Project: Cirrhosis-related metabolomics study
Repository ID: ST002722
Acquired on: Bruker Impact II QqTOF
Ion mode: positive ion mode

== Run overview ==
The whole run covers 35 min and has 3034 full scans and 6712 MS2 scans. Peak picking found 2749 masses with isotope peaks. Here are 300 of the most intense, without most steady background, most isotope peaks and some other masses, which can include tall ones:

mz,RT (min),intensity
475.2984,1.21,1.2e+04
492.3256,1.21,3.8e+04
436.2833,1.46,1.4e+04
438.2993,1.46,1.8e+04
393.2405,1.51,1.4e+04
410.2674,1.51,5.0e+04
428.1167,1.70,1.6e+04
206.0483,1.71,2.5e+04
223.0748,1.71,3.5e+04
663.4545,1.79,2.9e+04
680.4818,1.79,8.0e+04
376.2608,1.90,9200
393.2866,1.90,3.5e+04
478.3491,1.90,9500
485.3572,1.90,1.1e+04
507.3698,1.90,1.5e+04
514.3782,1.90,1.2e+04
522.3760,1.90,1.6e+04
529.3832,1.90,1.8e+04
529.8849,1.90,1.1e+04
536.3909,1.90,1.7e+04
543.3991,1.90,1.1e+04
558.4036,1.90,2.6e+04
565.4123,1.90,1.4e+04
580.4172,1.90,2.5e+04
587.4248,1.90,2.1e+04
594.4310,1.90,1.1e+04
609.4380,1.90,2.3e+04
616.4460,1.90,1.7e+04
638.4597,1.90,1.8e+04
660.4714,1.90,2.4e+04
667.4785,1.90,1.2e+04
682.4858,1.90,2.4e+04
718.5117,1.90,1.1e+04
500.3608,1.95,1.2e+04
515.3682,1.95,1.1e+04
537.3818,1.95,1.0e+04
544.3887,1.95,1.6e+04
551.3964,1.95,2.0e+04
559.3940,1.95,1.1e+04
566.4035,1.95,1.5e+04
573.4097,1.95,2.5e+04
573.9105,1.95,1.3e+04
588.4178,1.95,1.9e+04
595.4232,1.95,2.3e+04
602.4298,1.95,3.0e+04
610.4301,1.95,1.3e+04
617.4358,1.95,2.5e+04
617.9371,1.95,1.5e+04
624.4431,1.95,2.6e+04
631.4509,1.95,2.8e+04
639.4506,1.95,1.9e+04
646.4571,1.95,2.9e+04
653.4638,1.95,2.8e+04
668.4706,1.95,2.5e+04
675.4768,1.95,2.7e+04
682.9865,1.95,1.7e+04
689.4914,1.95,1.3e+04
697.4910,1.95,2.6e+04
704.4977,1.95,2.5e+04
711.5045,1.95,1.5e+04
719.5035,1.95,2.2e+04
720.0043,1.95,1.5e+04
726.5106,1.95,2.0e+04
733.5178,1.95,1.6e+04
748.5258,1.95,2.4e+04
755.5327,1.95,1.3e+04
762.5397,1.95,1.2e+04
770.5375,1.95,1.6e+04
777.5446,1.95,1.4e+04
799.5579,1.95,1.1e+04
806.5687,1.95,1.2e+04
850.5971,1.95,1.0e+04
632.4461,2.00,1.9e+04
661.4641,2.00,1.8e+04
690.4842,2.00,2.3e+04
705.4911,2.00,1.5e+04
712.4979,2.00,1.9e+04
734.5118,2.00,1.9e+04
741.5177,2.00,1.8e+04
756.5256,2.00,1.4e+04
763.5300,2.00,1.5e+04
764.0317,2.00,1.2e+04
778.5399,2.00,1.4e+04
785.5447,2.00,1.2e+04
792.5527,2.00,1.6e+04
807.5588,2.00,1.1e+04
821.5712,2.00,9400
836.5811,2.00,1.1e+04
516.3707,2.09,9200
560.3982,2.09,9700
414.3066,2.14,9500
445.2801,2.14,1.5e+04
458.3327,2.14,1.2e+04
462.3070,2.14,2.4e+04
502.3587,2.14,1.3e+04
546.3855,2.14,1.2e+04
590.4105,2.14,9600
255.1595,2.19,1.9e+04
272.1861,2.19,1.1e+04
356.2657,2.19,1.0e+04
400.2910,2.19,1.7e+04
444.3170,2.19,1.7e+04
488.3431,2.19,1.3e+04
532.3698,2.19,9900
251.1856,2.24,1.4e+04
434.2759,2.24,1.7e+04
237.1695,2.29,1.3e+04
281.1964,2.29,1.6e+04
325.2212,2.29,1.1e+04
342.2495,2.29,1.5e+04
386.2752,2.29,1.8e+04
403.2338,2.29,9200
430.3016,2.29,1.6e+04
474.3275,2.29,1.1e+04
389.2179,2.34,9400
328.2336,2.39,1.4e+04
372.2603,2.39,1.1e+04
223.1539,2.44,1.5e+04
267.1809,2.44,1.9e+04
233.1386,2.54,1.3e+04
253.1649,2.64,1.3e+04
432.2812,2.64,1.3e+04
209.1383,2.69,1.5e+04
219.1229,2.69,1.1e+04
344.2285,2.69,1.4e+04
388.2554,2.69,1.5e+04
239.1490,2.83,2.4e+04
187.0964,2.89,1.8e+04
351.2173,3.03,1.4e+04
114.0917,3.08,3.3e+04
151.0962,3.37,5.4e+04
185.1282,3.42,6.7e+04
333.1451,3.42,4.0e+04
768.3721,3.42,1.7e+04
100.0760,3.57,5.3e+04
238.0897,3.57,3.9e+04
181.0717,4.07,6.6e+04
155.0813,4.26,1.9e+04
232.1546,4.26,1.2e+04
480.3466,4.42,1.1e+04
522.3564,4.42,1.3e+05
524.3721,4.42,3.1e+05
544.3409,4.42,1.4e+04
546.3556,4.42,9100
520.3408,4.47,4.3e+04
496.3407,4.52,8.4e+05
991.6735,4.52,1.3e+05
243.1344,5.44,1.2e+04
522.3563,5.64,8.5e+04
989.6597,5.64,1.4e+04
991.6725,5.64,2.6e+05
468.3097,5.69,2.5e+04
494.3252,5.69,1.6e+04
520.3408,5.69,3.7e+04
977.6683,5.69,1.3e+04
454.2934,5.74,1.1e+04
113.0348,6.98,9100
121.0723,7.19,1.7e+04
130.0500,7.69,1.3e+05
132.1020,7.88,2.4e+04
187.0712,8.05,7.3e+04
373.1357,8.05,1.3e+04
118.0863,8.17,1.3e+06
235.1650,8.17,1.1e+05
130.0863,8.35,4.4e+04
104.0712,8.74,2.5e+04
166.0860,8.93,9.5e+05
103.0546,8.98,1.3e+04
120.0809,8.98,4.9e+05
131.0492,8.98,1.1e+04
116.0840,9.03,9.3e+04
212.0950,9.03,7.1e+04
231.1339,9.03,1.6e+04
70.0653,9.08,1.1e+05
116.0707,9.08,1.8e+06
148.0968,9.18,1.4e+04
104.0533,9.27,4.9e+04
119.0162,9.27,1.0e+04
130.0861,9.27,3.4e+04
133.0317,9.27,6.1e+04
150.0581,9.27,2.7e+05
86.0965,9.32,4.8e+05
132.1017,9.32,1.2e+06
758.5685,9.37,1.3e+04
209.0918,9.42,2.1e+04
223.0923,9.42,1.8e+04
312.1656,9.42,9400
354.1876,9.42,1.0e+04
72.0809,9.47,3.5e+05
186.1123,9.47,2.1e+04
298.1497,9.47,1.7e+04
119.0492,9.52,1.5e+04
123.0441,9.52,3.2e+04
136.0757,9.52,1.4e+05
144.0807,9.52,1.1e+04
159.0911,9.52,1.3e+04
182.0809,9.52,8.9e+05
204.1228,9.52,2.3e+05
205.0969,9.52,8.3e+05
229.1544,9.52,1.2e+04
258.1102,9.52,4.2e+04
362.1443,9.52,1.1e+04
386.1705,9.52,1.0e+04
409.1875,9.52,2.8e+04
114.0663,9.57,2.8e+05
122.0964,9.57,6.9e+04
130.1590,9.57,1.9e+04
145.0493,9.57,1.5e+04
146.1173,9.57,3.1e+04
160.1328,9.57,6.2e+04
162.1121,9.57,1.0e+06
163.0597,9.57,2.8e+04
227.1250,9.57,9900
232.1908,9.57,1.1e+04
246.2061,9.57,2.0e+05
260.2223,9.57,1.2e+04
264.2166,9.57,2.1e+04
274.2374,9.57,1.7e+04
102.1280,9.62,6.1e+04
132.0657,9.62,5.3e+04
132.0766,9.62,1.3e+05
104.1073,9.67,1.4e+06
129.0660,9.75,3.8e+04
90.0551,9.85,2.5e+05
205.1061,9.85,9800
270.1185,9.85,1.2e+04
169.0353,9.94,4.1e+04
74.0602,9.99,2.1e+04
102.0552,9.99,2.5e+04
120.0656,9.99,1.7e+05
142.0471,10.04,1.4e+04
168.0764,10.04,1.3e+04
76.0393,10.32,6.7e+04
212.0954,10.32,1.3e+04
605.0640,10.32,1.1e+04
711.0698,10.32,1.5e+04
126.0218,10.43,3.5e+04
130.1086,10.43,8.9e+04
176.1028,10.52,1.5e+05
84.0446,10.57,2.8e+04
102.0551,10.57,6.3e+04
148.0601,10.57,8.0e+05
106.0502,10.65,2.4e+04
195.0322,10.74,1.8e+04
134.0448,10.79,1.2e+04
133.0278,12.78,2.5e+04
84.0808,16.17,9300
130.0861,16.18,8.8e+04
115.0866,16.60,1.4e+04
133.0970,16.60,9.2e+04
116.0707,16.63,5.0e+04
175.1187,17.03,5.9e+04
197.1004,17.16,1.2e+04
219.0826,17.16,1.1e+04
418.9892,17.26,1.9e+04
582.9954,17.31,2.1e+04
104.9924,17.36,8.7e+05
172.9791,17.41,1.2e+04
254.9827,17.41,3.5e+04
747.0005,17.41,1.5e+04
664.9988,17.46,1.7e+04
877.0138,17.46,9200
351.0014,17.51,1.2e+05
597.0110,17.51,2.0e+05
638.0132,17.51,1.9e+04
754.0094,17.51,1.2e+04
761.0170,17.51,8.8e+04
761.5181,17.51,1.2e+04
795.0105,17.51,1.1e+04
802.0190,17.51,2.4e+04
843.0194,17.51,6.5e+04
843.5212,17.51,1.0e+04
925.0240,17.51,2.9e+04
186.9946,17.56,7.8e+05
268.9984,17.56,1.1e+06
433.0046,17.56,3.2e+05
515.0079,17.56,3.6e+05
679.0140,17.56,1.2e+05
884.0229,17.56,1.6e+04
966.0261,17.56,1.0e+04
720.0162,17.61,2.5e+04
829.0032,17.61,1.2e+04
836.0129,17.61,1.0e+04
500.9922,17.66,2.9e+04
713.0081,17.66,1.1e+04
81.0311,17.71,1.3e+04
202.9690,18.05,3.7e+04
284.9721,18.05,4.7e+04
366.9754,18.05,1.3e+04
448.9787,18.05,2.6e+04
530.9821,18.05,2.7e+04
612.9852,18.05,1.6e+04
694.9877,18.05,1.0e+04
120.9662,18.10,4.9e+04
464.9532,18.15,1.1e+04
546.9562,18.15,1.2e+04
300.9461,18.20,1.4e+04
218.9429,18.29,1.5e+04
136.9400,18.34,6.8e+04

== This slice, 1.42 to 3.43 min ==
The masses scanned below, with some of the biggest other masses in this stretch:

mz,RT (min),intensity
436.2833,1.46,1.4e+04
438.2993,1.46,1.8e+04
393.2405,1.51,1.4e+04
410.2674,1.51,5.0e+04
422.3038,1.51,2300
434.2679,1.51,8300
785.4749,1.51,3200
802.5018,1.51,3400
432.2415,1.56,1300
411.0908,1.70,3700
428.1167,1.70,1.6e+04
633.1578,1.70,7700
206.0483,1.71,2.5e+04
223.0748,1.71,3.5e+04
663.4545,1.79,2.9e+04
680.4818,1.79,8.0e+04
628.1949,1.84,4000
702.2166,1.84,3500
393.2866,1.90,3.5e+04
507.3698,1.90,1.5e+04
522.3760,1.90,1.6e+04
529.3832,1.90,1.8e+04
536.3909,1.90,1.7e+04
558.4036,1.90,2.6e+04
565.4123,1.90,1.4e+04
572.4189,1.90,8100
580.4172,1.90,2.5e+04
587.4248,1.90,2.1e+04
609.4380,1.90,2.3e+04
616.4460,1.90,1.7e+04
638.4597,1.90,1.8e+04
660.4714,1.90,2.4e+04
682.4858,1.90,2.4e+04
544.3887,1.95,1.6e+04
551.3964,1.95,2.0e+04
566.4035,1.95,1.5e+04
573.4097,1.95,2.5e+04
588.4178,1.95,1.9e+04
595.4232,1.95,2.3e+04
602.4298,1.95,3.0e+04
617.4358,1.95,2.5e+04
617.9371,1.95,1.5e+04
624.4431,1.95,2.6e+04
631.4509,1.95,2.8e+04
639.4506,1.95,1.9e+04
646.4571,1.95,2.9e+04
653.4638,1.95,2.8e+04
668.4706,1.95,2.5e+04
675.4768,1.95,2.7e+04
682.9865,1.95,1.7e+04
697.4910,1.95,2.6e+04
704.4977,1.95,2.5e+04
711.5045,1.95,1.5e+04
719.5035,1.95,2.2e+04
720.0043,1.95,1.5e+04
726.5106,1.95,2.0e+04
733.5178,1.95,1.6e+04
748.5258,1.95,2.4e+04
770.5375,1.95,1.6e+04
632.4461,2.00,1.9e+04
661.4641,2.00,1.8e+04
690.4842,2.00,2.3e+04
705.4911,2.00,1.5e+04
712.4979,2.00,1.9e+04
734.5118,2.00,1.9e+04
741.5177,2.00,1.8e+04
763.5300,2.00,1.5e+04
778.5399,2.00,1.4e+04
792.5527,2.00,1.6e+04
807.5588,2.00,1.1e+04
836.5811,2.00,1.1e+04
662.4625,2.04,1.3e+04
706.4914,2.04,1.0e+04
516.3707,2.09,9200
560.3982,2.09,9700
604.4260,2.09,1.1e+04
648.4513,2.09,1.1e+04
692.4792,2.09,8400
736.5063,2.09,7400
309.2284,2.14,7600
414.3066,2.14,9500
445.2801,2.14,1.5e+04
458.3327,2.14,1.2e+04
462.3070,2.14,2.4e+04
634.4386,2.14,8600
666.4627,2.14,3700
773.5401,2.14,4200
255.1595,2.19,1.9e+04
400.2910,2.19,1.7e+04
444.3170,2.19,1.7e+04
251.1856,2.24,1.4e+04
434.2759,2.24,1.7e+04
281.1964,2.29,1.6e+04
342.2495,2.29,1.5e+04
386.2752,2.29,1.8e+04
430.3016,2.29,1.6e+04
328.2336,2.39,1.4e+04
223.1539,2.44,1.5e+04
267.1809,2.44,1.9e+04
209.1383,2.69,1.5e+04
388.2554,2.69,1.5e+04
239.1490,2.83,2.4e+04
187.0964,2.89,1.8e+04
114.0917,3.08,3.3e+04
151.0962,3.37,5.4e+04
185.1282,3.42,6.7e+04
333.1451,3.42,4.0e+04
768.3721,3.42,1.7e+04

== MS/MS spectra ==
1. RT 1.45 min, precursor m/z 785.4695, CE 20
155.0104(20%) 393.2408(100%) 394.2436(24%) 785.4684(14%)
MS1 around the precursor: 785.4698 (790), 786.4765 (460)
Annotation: Ion formula probably C38H75O12P2+. This ion alone may not settle the call.
Fragment ions: m/z 155.0104 C3H8O5P+; m/z 785.4684 precursor

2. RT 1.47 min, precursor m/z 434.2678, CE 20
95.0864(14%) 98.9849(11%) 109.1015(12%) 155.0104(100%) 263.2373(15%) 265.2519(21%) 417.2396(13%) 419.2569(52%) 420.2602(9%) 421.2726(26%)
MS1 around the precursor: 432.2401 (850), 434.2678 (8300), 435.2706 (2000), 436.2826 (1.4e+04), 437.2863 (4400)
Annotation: Ion formula probably C21H41NO6P+. This ion alone may not settle the call.
Fragment ions: m/z 95.0864 C7H11+; m/z 98.9849 H4O4P+; m/z 109.1015 C8H13+; m/z 155.0104 C3H8O5P+; m/z 263.2373 C18H31O+; m/z 265.2519 C18H33O+; m/z 417.2396 C21H38O6P+ loss of NH3

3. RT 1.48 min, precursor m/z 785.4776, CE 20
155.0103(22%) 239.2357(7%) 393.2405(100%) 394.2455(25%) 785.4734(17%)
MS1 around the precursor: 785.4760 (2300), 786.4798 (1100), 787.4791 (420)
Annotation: Ion formula probably C38H75O12P2+. This ion alone may not settle the call.
Fragment ions: m/z 155.0103 C3H8O5P+; m/z 239.2357 C16H31O+; m/z 785.4734 precursor

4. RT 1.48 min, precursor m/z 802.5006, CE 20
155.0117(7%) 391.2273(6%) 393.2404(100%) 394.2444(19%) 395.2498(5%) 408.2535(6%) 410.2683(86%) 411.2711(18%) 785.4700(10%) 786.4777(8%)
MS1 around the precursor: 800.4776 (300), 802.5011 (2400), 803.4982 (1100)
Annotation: Ion formula probably C38H78NO12P2+. This ion alone may not settle the call.
Fragment ions: m/z 785.4700 C38H75O12P2+ loss of NH3; m/z 786.4777 C37H74NO12P2+ loss of CH4

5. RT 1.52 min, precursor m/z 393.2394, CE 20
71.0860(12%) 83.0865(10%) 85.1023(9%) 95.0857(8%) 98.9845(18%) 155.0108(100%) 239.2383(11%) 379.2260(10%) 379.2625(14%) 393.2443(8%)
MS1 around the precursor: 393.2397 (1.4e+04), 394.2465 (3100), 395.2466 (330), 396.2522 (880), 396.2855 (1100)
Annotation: Ion formula probably C19H38O6P+.
Fragment ions: m/z 71.0860 C5H11+; m/z 83.0865 C6H11+; m/z 85.1023 C6H13+; m/z 95.0857 C7H11+; m/z 98.9845 H4O4P+; m/z 155.0108 C3H8O5P+; m/z 239.2383 C16H31O+; m/z 379.2260 C18H36O6P+ loss of CH2; m/z 393.2443 precursor
Structure candidates for C19H37O6P [M+H]+, most likely first: CPA(16:0/0:0), CCCCCCCCCCCCCCCC(=O)OCC1COP(=O)(O)O1 44%; none of these 56%

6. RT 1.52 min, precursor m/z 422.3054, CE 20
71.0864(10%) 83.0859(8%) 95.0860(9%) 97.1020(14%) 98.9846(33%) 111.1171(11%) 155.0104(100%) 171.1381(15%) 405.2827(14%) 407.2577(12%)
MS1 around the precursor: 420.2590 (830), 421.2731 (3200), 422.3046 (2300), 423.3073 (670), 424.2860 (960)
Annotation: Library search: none. Tentative formulas, best first: C23H45NNaO2S+, score 0.34. Neutral losses: NH3 to 405.2827. Small ions: 111.1171 C8H15+, 97.1020 C7H13+, 83.0859 C6H11+, 71.0864 C5H11+.

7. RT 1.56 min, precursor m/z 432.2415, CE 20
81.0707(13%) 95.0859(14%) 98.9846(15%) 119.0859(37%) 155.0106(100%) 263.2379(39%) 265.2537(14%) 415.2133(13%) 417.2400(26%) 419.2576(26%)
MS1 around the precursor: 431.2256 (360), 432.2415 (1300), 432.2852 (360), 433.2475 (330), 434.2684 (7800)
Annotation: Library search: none. No formula scored well. Neutral losses: NH3 to 415.2133. Small ions: 81.0707 C6H9+.

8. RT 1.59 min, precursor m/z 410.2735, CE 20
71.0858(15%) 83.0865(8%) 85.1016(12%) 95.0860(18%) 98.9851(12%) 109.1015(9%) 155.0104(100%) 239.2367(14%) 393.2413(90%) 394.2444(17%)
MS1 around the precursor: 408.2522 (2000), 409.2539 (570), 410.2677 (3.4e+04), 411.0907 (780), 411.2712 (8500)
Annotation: Elutes with scan 5, and the two masses fit one molecule, C19H37O6P, as [M+H]+ there and [M+NH4]+ here. From this scan alone: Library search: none. No formula scored well. Small ions: 85.1016 C6H13+, 83.0865 C6H11+, 71.0858 C5H11+.

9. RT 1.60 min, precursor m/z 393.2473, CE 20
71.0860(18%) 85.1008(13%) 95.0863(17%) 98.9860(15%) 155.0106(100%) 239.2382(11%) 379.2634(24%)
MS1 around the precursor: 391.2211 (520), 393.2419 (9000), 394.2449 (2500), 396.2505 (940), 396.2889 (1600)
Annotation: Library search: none. No formula scored well. Small ions: 95.0863 C7H11+, 85.1008 C6H13+, 71.0860 C5H11+.

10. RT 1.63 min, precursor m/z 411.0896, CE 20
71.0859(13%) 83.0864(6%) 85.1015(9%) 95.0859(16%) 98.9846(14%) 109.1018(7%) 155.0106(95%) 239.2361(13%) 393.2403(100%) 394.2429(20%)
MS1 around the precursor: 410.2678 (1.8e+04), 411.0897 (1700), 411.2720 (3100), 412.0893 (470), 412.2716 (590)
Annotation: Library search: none. No formula scored well. Small ions: 85.1015 C6H13+, 83.0864 C6H11+, 71.0859 C5H11+. The spectrum may be mixed.

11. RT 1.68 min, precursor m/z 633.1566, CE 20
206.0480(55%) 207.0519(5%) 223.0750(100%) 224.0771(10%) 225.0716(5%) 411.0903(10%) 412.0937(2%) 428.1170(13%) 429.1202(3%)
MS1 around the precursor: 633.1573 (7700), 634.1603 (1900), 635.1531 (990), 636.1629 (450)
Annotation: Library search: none. Tentative formulas, best first: C28H29N2O15+, score 0.11.

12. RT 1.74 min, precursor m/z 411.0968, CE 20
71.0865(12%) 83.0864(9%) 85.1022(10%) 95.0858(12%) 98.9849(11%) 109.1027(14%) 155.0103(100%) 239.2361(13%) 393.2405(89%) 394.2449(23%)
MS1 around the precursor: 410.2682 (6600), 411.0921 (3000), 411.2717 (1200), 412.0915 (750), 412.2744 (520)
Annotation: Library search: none. No formula scored well. Small ions: 109.1027 C8H13+, 85.1022 C6H13+, 83.0864 C6H11+, 71.0865 C5H11+.

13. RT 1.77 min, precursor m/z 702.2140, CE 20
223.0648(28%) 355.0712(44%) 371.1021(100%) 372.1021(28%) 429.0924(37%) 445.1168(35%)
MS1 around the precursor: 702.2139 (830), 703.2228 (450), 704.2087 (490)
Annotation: Likely siloxane background ion.

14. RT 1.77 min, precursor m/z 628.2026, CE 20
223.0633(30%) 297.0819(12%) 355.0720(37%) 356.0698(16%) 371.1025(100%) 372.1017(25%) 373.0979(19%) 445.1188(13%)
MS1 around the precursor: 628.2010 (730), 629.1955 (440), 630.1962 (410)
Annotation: Likely siloxane background ion.

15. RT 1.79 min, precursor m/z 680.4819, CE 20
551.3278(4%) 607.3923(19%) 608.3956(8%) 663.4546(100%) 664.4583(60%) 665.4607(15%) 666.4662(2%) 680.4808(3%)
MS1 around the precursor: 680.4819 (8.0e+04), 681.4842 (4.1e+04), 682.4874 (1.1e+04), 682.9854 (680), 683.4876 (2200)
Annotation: Ion formula probably C42H67NO4P+.
Fragment ions: m/z 607.3923 C38H56O4P+ loss of C4H11N; m/z 663.4546 C42H64O4P+ loss of NH3; m/z 664.4583 C41H63NO4P+ loss of CH4; m/z 680.4808 precursor

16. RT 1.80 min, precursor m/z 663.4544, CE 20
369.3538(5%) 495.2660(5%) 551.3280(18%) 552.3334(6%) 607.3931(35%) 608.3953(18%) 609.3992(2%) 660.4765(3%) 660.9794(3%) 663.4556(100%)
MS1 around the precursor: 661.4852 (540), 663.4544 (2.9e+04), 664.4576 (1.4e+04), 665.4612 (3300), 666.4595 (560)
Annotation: Appears at about the same time as scan 15, which has this ion among its fragments, so it may be a piece broken off in the ion source. Without that clue: Level 3: C42H63O4P | [M+H]+ | Tris(2,4-di-tert-butylphenyl)phosphate or isomer | CC(C)(C)c1ccc(OP(=O)(Oc2ccc(C(C)(C)C)cc2C(C)(C)C)Oc2ccc(C(C)(C)C)cc2C(C)(C)C)c(C(C)(C)C)c1. (Organic acids and derivatives / Organic phosphoric acids and derivatives).
Fragment ions: m/z 495.2660 C30H40O4P+; m/z 551.3280 C34H48O4P+; m/z 607.3931 C38H56O4P+ loss of C4H8; m/z 663.4556 precursor

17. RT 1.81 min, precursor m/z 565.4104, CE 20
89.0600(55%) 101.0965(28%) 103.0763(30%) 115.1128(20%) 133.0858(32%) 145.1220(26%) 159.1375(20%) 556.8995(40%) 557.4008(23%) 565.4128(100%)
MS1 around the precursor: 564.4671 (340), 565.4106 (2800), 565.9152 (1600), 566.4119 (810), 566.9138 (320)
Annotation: Likely multiply charged ion. This ion alone may not settle the call.

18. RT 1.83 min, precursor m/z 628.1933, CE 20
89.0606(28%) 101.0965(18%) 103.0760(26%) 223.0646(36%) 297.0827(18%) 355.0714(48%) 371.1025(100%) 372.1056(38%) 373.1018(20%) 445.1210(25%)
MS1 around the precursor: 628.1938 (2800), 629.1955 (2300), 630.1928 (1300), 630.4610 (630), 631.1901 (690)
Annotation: Likely siloxane background ion. This scan alone may not settle the call.

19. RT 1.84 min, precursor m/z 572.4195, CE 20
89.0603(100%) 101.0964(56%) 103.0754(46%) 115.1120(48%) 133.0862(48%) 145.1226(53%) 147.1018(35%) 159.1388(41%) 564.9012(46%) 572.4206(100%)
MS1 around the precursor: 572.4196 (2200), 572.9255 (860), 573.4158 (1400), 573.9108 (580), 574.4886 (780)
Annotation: Likely multiply charged ion. This ion alone may not settle the call.

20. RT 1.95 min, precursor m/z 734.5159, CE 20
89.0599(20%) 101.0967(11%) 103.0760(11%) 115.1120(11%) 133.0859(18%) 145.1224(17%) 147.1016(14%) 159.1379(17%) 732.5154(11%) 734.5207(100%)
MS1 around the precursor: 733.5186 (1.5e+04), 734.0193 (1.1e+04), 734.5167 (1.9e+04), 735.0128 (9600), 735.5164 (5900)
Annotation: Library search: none. Tentative formulas, best first: C42H72NO9+, score 0.15; C40H73NNaO9+, score 0.10. Small ions: 89.0599 C4H9O2+. The spectrum may be mixed.

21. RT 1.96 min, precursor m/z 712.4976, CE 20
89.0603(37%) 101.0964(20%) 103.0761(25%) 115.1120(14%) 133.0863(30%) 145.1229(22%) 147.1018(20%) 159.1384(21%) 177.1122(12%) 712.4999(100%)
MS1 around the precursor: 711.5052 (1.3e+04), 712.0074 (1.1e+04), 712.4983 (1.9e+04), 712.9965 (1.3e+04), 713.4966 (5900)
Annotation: Likely multiply charged ion. This ion alone may not settle the call. The spectrum may be mixed.

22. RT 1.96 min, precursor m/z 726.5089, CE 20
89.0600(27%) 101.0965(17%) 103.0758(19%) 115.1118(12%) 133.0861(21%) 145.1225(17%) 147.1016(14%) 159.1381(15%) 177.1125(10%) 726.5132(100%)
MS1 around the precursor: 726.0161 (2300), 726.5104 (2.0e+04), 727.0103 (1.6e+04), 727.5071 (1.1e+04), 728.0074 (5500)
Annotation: Likely multiply charged ion. This ion alone may not settle the call.

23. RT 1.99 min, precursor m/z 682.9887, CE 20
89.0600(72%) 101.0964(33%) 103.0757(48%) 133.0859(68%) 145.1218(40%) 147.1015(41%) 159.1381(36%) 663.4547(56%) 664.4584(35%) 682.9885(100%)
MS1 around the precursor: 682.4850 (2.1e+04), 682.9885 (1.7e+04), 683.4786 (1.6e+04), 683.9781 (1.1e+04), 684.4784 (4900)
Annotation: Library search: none. No formula scored well. Small ions: 89.0600 C4H9O2+. The spectrum may be mixed.

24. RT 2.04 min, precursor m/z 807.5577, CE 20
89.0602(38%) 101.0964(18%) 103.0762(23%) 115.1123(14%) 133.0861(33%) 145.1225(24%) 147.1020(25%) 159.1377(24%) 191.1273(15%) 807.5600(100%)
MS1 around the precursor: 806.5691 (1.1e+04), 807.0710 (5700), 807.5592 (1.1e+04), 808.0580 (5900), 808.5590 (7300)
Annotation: Likely multiply charged ion. This ion alone may not settle the call. The spectrum may be mixed.

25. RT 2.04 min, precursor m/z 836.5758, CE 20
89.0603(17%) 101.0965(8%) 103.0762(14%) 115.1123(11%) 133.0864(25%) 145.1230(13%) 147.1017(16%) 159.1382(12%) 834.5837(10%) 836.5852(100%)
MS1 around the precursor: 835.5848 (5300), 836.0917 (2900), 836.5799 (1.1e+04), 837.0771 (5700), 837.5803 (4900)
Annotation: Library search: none. No formula scored well. Small ions: 89.0603 C4H9O2+.

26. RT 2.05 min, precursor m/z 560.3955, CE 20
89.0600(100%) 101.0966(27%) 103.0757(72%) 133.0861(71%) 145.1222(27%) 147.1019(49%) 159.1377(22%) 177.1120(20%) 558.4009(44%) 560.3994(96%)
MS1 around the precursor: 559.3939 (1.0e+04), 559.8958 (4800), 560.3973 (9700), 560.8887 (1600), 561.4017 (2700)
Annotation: Ion C26H58NO11+, likely [M+NH4]+ of C26H54O11; structure open. Likely class: Organooxygen compounds. This scan alone may not settle the call.
Fragment ions: m/z 89.0600 C4H9O2+; m/z 101.0966 C6H13O+; m/z 103.0757 C5H11O2+; m/z 133.0861 C6H13O3+; m/z 145.1222 C8H17O2+; m/z 147.1019 C7H15O3+; m/z 159.1377 C9H19O2+; m/z 177.1120 C8H17O4+; m/z 560.3994 precursor

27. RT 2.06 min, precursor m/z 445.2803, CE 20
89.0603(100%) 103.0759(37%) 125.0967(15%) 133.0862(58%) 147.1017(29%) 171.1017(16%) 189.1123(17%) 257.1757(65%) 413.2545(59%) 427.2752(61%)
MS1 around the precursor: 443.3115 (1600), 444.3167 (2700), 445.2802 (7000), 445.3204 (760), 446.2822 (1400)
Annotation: Ion C23H41O8+, likely [M+H]+ of C23H40O8; structure open. This ion alone may not settle the call.
Fragment ions: m/z 89.0603 C4H9O2+; m/z 103.0759 C5H11O2+; m/z 125.0967 C8H13O+; m/z 133.0862 C6H13O3+; m/z 147.1017 C7H15O3+; m/z 171.1017 C9H15O3+; m/z 189.1123 C9H17O4+; m/z 257.1757 C14H25O4+; m/z 413.2545 C22H37O7+ loss of CH4O

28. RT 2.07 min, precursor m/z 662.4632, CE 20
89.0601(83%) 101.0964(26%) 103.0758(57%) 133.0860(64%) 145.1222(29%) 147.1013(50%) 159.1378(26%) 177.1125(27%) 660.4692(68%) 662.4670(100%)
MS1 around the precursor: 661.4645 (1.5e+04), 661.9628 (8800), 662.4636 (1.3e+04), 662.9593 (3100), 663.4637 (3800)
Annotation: Ion C31H68NO13+, likely [M+NH4]+ of C31H64O13; structure open. This scan alone may not settle the call. The spectrum may be mixed.
Fragment ions: m/z 89.0601 C4H9O2+; m/z 101.0964 C6H13O+; m/z 103.0758 C5H11O2+; m/z 133.0860 C6H13O3+; m/z 145.1222 C8H17O2+; m/z 147.1013 C7H15O3+; m/z 159.1378 C9H19O2+; m/z 177.1125 C8H17O4+; m/z 662.4670 precursor

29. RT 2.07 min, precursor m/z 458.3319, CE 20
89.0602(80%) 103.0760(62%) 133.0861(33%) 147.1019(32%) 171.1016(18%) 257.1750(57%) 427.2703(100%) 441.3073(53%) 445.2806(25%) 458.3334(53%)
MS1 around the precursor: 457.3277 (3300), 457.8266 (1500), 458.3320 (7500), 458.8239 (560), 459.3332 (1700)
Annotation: Ion formula probably C21H48NO9+. Likely class: Organooxygen compounds.
Fragment ions: m/z 89.0602 C4H9O2+; m/z 103.0760 C5H11O2+; m/z 133.0861 C6H13O3+; m/z 147.1019 C7H15O3+; m/z 171.1016 C9H15O3+; m/z 441.3073 C21H45O9+ loss of NH3; m/z 458.3334 precursor
Structure candidates for C21H44O9 [M+NH4]+, most likely first: CCCCOCCOCCOCCOCCOCCOCCOCCOCCOC 18%; none of these 82%

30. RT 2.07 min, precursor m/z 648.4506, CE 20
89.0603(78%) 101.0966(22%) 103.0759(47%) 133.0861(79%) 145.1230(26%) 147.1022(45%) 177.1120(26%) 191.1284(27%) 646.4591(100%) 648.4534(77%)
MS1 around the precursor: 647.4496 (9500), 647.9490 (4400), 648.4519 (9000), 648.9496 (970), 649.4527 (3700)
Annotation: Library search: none. No formula scored well. Small ions: 89.0603 C4H9O2+.

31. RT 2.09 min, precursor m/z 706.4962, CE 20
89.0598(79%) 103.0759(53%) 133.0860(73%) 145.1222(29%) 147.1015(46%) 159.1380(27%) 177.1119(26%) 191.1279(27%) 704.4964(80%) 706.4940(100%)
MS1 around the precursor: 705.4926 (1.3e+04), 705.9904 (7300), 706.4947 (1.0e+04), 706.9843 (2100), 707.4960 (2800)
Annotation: Ion formula probably C33H72NO14+. The spectrum may be mixed.
Fragment ions: m/z 89.0598 C4H9O2+; m/z 103.0759 C5H11O2+; m/z 133.0860 C6H13O3+; m/z 145.1222 C8H17O2+; m/z 147.1015 C7H15O3+; m/z 159.1380 C9H19O2+; m/z 177.1119 C8H17O4+; m/z 191.1279 C9H19O4+; m/z 706.4940 precursor

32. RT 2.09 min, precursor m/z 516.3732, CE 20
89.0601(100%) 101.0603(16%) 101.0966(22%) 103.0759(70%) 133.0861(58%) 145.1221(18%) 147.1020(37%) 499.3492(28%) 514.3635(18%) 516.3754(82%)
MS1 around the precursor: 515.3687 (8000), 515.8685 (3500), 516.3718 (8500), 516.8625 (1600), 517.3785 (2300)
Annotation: Ion formula probably C24H54NO10+. This spectrum alone may not be enough to confirm it.
Fragment ions: m/z 89.0601 C4H9O2+; m/z 101.0603 C5H9O2+; m/z 101.0966 C6H13O+; m/z 103.0759 C5H11O2+; m/z 133.0861 C6H13O3+; m/z 145.1221 C8H17O2+; m/z 147.1020 C7H15O3+; m/z 499.3492 C24H51O10+ loss of NH3; m/z 516.3754 precursor

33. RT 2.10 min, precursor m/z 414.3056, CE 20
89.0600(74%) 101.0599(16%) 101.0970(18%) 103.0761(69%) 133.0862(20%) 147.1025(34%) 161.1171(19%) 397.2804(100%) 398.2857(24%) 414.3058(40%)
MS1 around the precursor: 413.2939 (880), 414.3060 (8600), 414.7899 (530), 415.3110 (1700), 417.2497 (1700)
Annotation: Ion C19H44NO8+, likely [M+NH4]+ of C19H40O8; structure open.
Fragment ions: m/z 89.0600 C4H9O2+; m/z 101.0599 C5H9O2+; m/z 101.0970 C6H13O+; m/z 103.0761 C5H11O2+; m/z 133.0862 C6H13O3+; m/z 147.1025 C7H15O3+; m/z 161.1171 C8H17O3+; m/z 397.2804 C19H41O8+ loss of NH3; m/z 414.3058 precursor

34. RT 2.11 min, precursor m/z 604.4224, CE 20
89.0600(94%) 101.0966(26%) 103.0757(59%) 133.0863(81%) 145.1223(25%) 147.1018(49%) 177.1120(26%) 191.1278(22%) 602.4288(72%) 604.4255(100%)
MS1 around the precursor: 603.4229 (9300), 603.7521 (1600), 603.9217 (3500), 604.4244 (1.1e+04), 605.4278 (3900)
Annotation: Ion C28H62NO12+, likely [M+NH4]+ of C28H58O12; structure open. Likely class: Organooxygen compounds. This scan alone may not settle the call.
Fragment ions: m/z 89.0600 C4H9O2+; m/z 101.0966 C6H13O+; m/z 103.0757 C5H11O2+; m/z 133.0863 C6H13O3+; m/z 145.1223 C8H17O2+; m/z 147.1018 C7H15O3+; m/z 177.1120 C8H17O4+; m/z 191.1278 C9H19O4+; m/z 604.4255 precursor

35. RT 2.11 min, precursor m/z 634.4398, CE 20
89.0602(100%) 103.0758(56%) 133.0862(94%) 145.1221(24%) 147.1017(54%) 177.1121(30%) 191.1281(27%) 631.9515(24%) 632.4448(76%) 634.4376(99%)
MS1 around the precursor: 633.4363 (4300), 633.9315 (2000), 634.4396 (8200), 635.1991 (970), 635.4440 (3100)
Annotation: Ion C29H64NO13+, likely [M+NH4]+ of C29H60O13; structure open. This scan alone may not settle the call.
Fragment ions: m/z 89.0602 C4H9O2+; m/z 103.0758 C5H11O2+; m/z 133.0862 C6H13O3+; m/z 145.1221 C8H17O2+; m/z 147.1017 C7H15O3+; m/z 177.1121 C8H17O4+; m/z 191.1281 C9H19O4+; m/z 634.4376 precursor

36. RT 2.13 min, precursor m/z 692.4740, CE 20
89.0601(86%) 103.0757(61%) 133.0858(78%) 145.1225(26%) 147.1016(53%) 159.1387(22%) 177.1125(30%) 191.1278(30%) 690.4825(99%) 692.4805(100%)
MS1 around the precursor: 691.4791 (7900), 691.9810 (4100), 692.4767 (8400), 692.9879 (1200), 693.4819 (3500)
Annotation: Ion C32H70NO14+, likely [M+NH4]+ of C32H66O14; structure open.
Fragment ions: m/z 89.0601 C4H9O2+; m/z 103.0757 C5H11O2+; m/z 133.0858 C6H13O3+; m/z 145.1225 C8H17O2+; m/z 147.1016 C7H15O3+; m/z 159.1387 C9H19O2+; m/z 177.1125 C8H17O4+; m/z 191.1278 C9H19O4+; m/z 692.4805 precursor

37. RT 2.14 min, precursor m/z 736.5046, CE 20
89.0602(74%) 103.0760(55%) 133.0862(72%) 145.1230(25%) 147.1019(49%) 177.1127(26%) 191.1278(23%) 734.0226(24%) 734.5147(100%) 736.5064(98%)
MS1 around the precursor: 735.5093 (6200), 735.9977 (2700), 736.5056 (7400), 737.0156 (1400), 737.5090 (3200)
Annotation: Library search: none. No formula scored well. Small ions: 89.0602 C4H9O2+.

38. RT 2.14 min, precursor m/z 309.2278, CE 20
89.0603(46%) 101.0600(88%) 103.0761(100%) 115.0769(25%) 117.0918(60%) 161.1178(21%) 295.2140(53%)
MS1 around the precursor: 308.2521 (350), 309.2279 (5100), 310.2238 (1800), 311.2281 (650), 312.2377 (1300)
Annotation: Ion formula probably C15H33O6+.
Fragment ions: m/z 89.0603 C4H9O2+; m/z 101.0600 C5H9O2+; m/z 103.0761 C5H11O2+; m/z 115.0769 C6H11O2+; m/z 117.0918 C6H13O2+; m/z 161.1178 C8H17O3+; m/z 295.2140 C14H31O6+ loss of CH2
Structure candidates for C15H32O6 [M+H]+, most likely first: 1,2,3-Tris((1-ethoxy)ethoxy)propane, CCOC(C)OCC(COC(C)OCC)OC(C)OCC 7%; CCCOCCOCCOCCOCCOCCOCC 5%; CCOCCOCCOCCCOCCOCCOCC (in silico) 3%; none of these 85%

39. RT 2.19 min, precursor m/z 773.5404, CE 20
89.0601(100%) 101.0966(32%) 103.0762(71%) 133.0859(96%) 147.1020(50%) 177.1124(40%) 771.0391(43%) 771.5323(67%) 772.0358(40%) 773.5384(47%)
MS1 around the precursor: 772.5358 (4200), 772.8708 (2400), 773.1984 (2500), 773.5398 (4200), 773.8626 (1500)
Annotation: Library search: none. No formula scored well. Small ions: 89.0601 C4H9O2+. The spectrum may be mixed.

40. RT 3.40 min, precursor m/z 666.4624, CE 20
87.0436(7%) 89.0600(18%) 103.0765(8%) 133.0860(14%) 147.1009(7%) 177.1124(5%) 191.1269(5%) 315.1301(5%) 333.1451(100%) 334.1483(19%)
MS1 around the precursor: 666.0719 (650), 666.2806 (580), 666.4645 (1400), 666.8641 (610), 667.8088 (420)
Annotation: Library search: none. No formula scored well. Small ions: 89.0600 C4H9O2+, 87.0436 C4H7O2+. The spectrum may be mixed.

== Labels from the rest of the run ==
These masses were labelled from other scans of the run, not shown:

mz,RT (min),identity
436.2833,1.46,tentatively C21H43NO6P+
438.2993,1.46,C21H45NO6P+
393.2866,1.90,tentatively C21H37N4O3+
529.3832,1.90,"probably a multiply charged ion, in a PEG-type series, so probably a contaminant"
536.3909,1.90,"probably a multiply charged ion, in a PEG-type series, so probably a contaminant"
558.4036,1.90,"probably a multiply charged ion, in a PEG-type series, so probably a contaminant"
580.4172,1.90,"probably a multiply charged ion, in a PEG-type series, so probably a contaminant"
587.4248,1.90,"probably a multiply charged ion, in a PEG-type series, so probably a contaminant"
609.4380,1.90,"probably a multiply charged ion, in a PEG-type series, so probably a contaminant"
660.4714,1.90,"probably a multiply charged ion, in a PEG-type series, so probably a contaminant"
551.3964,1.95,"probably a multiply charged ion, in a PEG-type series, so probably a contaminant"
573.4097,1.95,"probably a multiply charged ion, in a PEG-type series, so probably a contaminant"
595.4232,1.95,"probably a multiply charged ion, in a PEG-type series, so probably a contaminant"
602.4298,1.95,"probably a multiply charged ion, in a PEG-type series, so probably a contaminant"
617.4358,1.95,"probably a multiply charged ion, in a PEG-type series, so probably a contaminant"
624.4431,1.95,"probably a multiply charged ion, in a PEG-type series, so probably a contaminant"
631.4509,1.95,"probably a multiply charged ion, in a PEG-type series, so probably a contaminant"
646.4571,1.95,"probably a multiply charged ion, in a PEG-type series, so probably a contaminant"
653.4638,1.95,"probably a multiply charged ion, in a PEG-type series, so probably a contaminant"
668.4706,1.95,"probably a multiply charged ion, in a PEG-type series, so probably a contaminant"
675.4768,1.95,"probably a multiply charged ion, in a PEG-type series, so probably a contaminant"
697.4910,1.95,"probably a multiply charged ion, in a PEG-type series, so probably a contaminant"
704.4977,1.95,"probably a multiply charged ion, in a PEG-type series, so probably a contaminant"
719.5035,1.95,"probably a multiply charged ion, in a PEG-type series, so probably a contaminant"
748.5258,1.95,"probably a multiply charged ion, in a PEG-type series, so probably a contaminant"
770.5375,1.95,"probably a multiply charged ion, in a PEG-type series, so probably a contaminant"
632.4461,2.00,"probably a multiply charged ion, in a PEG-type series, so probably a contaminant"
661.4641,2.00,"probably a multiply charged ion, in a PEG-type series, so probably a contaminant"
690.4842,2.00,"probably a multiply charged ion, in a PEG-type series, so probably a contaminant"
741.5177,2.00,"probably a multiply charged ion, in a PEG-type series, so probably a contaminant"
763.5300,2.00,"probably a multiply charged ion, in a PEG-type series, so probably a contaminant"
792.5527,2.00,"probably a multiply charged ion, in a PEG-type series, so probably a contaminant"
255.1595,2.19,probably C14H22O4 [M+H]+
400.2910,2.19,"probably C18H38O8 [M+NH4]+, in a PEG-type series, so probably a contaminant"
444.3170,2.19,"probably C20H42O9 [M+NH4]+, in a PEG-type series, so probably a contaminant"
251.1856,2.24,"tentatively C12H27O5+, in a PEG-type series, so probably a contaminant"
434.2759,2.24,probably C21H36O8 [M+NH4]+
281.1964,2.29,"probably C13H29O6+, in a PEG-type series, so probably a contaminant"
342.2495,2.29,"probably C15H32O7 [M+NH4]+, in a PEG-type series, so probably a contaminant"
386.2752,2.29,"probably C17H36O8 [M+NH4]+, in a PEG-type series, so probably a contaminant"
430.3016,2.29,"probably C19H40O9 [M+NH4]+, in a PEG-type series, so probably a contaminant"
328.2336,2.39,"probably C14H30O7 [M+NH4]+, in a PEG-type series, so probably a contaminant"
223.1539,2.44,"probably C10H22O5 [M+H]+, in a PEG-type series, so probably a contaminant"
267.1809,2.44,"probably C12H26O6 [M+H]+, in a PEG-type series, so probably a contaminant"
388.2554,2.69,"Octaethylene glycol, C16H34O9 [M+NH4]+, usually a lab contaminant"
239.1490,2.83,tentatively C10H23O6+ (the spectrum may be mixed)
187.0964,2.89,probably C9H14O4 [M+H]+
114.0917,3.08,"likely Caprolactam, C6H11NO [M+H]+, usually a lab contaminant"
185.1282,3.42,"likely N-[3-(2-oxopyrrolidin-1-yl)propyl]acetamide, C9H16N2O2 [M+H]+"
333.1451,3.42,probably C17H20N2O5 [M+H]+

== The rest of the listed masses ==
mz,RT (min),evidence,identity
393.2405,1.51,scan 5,"tentatively C19H38O6P+, which with 410.2674, 785.4749 and 802.5018 fits [M+H]+ of C19H37O6P"
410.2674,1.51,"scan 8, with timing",probably [M+NH4]+ of the molecule that gives 393.2405 (tentatively C19H37O6P)
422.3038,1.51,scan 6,unknown
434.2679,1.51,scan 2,tentatively C21H41NO6P+
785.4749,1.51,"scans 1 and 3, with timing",probably [2M+H]+ of the molecule that gives 393.2405 (tentatively C19H37O6P)
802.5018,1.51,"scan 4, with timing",probably [2M+NH4]+ of the molecule that gives 393.2405 (tentatively C19H37O6P)
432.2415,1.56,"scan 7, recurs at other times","unknown (perhaps background, or a peak's tail)"
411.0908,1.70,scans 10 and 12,unknown
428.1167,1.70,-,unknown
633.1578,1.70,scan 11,unknown
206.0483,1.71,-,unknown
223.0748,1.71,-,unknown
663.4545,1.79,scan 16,"tentatively Tris(2,4-di-tert-butylphenyl)phosphate or an isomer, C42H63O4P [M+H]+, usually a lab contaminant"
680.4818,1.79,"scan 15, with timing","probably [M+NH4]+ of the molecule that gives 663.4545 (tentatively Tris(2,4-di-tert-butylphenyl)phosphate or an isomer), usually a lab contaminant"
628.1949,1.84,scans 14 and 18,probably a siloxane background ion
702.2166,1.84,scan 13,probably a siloxane background ion
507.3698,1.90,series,"likely a PEG-type polymer or detergent, in a series 44.026 Da apart in neutral mass"
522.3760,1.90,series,"likely a PEG-type polymer or detergent, in a series 44.026 Da apart in neutral mass"
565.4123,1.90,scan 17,"probably a multiply charged ion, in a PEG-type series, so probably a contaminant"
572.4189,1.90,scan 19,"probably a multiply charged ion, in a PEG-type series, so probably a contaminant"
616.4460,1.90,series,"likely a PEG-type polymer or detergent, in a series 44.026 Da apart in neutral mass"
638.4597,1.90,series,"likely a PEG-type polymer or detergent, in a series 44.026 Da apart in neutral mass"
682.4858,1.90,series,"likely a PEG-type polymer or detergent, in a series 44.026 Da apart in neutral mass"
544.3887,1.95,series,"likely a PEG-type polymer or detergent, in a series 44.026 Da apart in neutral mass"
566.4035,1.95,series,"likely a PEG-type polymer or detergent, in a series 44.026 Da apart in neutral mass"
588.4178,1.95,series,"likely a PEG-type polymer or detergent, in a series 44.026 Da apart in neutral mass"
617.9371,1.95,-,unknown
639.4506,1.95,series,"likely a PEG-type polymer or detergent, in a series 44.026 Da apart in neutral mass"
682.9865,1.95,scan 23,unknown
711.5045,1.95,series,"likely a PEG-type polymer or detergent, in a series 44.026 Da apart in neutral mass"
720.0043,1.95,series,"likely a PEG-type polymer or detergent, in a series 44.026 Da apart in neutral mass"
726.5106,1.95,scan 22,"probably a multiply charged ion, in a PEG-type series, so probably a contaminant"
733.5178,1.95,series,"likely a PEG-type polymer or detergent, in a series 44.026 Da apart in neutral mass"
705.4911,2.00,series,"likely a PEG-type polymer or detergent, in a series 44.026 Da apart in neutral mass"
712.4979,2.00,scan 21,"probably a multiply charged ion, in a PEG-type series, so probably a contaminant"
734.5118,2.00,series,"likely a PEG-type polymer or detergent, in a series 44.026 Da apart in neutral mass"
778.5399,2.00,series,"likely a PEG-type polymer or detergent, in a series 44.026 Da apart in neutral mass"
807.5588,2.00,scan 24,"probably a multiply charged ion, in a PEG-type series, so probably a contaminant"
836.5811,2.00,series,"likely a PEG-type polymer or detergent, in a series 44.026 Da apart in neutral mass"
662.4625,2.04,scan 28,probably C31H64O13 [M+NH4]+ (the spectrum may be mixed)
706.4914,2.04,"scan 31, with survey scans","probably an isotope peak of 705.4911, and not the ion that its scan alone suggests"
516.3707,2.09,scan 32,"tentatively C24H54NO10+, in a PEG-type series, so probably a contaminant"
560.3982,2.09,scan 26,"probably C26H54O11 [M+NH4]+, in a PEG-type series, so probably a contaminant"
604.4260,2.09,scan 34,probably C28H58O12 [M+NH4]+
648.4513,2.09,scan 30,unknown
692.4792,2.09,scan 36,probably C32H66O14 [M+NH4]+
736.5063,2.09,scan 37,unknown
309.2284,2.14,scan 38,tentatively C15H33O6+
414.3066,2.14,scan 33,"probably C19H40O8 [M+NH4]+, in a PEG-type series, so probably a contaminant"
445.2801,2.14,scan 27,probably C23H40O8 [M+H]+
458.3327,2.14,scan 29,"tentatively C21H48NO9+, in a PEG-type series, so probably a contaminant"
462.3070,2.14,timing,probably [M+NH4]+ of the molecule that gives 445.2801 (C23H40O8)
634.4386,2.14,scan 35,"probably C29H60O13 [M+NH4]+, in a PEG-type series, so probably a contaminant"
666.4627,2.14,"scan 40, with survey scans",probably an isotope peak of 665.8011
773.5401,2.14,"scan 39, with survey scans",probably an isotope peak of 773.2069
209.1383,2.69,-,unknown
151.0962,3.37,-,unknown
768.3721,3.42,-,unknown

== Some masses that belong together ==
- At 1.51 min, 4 masses probably come from one molecule, C19H37O6P: 393.2405 [M+H]+, 410.2674 [M+NH4]+, 785.4749 [2M+H]+ and 802.5018 [2M+NH4]+.
- At 1.79 min, 2 masses probably come from one molecule, tentatively Tris(2,4-di-tert-butylphenyl)phosphate or an isomer (C42H63O4P), usually a lab contaminant: 663.4545 [M+H]+ and 680.4818 [M+NH4]+.
- At 2.14 min, 2 masses probably come from one molecule, C23H40O8: 445.2801 [M+H]+ and 462.3070 [M+NH4]+.